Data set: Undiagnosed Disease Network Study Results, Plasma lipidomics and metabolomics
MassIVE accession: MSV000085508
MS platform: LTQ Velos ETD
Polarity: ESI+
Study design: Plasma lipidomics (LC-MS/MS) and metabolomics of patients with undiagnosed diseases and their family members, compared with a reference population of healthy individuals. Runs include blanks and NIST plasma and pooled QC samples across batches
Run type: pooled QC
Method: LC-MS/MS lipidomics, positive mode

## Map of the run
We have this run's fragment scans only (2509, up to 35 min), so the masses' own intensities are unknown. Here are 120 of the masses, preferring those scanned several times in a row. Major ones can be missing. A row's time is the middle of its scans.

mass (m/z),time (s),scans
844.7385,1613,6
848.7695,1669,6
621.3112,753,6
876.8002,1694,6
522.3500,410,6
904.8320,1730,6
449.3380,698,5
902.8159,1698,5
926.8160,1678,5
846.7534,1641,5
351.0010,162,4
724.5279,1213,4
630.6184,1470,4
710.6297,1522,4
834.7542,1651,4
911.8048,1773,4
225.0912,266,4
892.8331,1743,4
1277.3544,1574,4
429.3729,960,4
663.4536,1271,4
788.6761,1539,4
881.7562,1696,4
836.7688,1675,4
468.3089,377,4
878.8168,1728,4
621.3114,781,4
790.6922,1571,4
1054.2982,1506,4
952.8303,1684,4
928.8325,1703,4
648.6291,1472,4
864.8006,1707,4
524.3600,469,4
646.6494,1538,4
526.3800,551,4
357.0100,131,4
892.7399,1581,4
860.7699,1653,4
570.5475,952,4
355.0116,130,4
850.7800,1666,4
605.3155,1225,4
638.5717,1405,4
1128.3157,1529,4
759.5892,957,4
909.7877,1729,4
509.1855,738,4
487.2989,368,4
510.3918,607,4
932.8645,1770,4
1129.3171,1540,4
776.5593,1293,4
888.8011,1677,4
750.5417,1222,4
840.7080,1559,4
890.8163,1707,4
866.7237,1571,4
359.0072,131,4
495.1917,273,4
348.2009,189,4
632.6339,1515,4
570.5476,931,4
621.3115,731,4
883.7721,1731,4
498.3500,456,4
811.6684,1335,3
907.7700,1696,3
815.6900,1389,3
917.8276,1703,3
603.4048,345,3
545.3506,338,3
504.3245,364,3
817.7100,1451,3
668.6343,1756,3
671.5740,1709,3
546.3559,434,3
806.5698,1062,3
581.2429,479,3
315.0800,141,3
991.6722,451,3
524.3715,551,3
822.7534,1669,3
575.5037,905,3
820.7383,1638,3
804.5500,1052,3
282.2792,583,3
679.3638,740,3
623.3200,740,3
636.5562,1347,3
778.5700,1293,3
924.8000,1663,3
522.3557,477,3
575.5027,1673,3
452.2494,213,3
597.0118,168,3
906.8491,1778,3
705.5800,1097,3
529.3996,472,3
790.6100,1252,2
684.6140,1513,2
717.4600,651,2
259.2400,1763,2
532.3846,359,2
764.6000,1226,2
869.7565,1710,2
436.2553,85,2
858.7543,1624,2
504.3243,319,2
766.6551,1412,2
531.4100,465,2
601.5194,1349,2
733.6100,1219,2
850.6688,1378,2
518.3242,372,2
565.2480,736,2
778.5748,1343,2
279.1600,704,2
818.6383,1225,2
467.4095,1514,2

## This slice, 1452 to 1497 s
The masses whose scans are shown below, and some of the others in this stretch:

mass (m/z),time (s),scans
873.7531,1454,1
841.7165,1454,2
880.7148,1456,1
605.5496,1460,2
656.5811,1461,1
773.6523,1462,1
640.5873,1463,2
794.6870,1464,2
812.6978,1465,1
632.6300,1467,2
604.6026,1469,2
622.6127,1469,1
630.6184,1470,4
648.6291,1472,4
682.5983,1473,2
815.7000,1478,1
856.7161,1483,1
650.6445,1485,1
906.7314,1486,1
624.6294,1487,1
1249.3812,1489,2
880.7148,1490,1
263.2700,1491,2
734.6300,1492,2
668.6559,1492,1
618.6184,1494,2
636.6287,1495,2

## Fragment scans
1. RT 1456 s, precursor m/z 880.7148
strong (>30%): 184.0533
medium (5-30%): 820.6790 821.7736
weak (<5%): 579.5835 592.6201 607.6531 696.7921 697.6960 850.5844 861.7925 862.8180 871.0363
Best ion formula, uncertain: C52H99NO7P+. A better scan would help confirm this.

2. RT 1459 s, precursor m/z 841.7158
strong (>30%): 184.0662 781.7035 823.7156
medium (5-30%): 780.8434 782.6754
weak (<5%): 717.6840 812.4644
Best ion formula, uncertain: C49H98N2O6P+. A better scan would help confirm this.

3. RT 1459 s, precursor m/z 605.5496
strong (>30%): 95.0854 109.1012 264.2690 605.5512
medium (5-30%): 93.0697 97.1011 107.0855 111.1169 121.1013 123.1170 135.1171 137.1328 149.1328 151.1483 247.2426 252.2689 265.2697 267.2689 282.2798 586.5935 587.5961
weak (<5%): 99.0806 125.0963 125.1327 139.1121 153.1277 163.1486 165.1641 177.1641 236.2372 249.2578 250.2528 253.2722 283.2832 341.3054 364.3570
C39H73O4+; most likely C39H74O5 as [M+H-H2O]+. No structure assigned. Class: Glycerolipids. A better scan would help confirm this.
Peak assignments:
- 605.5512 = C39H73O4+ precursor
- 341.3054 = C21H41O3+
- 267.2689 = C18H35O+
- 249.2578 = C18H33+
- 247.2426 = C18H31+
- 165.1641 = C12H21+
- 163.1486 = C12H19+
- 153.1277 = C10H17O+
- 151.1483 = C11H19+
- 149.1328 = C11H17+
- 139.1121 = C9H15O+
- 137.1328 = C10H17+
- 135.1171 = C10H15+
- 125.1327 = C9H17+
- 123.1170 = C9H15+
- 121.1013 = C9H13+
- 111.1169 = C8H15+
- 109.1012 = C8H13+
- 107.0855 = C8H11+
- 97.1011 = C7H13+
- 95.0854 = C7H11+
- 93.0697 = C7H9+

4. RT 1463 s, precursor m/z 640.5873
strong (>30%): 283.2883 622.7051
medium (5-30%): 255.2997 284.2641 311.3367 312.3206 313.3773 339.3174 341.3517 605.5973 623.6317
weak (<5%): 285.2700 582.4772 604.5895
Ion formula C39H78NO5+; adduct and structure open.

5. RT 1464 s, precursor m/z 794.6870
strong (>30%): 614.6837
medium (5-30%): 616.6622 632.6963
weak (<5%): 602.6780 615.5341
Best ion formula, uncertain: C48H92NO7+. A better scan would help confirm this.

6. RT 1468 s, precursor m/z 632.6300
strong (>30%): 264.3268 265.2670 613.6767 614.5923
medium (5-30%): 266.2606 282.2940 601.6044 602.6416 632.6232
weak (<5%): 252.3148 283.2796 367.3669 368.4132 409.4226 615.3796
Ion formula C42H82NO2+; adduct and structure open. A better scan would help confirm this. Some main peaks are unassigned, so the spectrum may be mixed.

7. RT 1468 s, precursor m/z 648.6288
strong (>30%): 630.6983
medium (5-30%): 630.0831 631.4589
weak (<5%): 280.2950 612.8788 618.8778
Best ion formula, uncertain: C42H82NO3+. Some main peaks are unassigned, so the spectrum may be mixed.

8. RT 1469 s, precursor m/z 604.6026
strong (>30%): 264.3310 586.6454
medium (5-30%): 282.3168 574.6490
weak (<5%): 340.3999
Ion formula C40H78NO2+; adduct and structure open. A better scan would help confirm this. Some main peaks are unassigned, so the spectrum may be mixed.

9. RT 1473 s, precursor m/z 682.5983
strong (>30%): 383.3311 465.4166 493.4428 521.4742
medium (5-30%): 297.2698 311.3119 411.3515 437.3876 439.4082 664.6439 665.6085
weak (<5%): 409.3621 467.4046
Ion formula C41H80NO6+; adduct and structure open. A better scan would help confirm this.

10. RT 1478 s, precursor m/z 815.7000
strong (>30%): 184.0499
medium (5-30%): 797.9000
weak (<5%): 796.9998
Likely the lipid SM 42:1;O2 (C47H95N2O6P, [M+H]+).

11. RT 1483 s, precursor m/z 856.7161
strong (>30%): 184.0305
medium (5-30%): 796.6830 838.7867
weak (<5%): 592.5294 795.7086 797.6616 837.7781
C50H99NO7P+; most likely C50H98NO7P as [M+H]+. No structure assigned. A better scan would help confirm this.

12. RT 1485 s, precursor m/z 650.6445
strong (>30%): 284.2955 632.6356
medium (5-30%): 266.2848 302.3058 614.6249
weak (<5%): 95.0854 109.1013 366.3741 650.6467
A weak lead: Cer 42:1;O2, C42H83NO3, [M+H]+.
Peak assignments:
- 650.6467 = C42H84NO3+ precursor
- 632.6356 = C42H82NO2+ (loss of H2O)
- 614.6249 = C42H80NO+ (loss of 2 H2O)
- 302.3058 = C18H40NO2+
- 284.2955 = C18H38NO+
- 266.2848 = C18H36N+

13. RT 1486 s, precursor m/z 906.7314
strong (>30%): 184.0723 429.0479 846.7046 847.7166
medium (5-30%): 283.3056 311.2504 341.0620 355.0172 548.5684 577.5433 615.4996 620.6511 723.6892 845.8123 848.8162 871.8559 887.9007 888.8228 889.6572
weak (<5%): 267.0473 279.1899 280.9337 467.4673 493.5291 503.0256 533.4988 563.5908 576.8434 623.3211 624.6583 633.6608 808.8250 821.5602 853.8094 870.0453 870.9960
A weak lead: PC O-46:5, C54H100NO7P, [M+H]+.

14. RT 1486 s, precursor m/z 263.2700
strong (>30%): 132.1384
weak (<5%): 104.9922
Best ion formula, uncertain: C14H35N2O2+.
Peak assignments:
- 132.1384 = C7H18NO+

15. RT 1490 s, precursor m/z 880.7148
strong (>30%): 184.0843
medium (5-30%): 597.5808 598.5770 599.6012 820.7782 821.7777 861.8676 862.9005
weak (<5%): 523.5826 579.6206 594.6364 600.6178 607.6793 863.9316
Best ion formula, uncertain: C52H99NO7P+. A better scan would help confirm this.

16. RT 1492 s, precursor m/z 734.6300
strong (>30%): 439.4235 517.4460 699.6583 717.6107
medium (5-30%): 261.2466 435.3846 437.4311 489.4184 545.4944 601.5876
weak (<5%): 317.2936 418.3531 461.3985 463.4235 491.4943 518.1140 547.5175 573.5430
Best ion formula, uncertain: C45H84NO6+.

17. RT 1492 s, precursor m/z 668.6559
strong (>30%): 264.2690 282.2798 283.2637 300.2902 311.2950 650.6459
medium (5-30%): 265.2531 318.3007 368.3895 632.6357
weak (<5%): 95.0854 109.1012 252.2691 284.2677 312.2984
Likely the lipid Cer 42:0;O3 (C42H85NO4, [M+H]+).
Peak assignments:
- 650.6459 = C42H84NO3+ (loss of H2O)
- 632.6357 = C42H82NO2+ (loss of 2 H2O)
- 368.3895 = C24H50NO+
- 318.3007 = C18H40NO3+
- 311.2950 = C20H39O2+
- 300.2902 = C18H38NO2+
- 283.2637 = C18H35O2+
- 282.2798 = C18H36NO+
- 265.2531 = C18H33O+
- 264.2690 = C18H34N+
- 252.2691 = C17H34N+

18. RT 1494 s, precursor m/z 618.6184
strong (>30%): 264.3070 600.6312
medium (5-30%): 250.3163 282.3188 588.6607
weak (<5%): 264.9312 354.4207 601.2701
Likely inorganic or metal-containing ion.

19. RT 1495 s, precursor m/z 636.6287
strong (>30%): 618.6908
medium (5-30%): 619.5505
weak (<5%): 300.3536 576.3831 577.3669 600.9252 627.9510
Ion formula C41H82NO3+; adduct and structure open. A better scan would help confirm this. Some main peaks are unassigned, so the spectrum may be mixed.

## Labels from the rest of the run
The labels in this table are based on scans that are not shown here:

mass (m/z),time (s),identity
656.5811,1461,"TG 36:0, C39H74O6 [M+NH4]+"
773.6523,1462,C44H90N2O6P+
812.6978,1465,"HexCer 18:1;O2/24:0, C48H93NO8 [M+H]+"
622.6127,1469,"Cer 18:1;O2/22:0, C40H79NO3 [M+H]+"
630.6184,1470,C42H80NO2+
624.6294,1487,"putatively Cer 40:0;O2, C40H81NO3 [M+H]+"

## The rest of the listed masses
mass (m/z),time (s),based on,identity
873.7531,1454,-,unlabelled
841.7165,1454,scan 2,tentatively C49H98N2O6P+
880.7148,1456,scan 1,tentatively C52H99NO7P+
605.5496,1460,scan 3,probably C39H74O5 [M+H-H2O]+
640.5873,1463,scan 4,probably C39H78NO5+
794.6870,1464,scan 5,tentatively C48H92NO7+
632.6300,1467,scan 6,probably C42H82NO2+ (the spectrum may be mixed)
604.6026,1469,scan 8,probably C40H78NO2+ (the spectrum may be mixed)
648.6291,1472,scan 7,tentatively C42H82NO3+ (the spectrum may be mixed)
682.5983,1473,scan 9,probably C41H80NO6+
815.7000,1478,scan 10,"likely SM 42:1;O2, C47H95N2O6P [M+H]+"
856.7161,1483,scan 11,probably C50H98NO7P [M+H]+
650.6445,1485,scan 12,"tentatively Cer 42:1;O2, C42H83NO3 [M+H]+"
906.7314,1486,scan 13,"tentatively PC O-46:5, C54H100NO7P [M+H]+"
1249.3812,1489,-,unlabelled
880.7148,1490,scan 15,tentatively C52H99NO7P+
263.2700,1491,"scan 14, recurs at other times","tentatively C14H35N2O2+ (perhaps background, or a peak's tail)"
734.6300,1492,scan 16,tentatively C45H84NO6+
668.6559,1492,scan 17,"likely Cer 42:0;O3, C42H85NO4 [M+H]+"
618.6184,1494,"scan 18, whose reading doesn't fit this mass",unlabelled
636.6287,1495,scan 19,probably C41H82NO3+ (the spectrum may be mixed)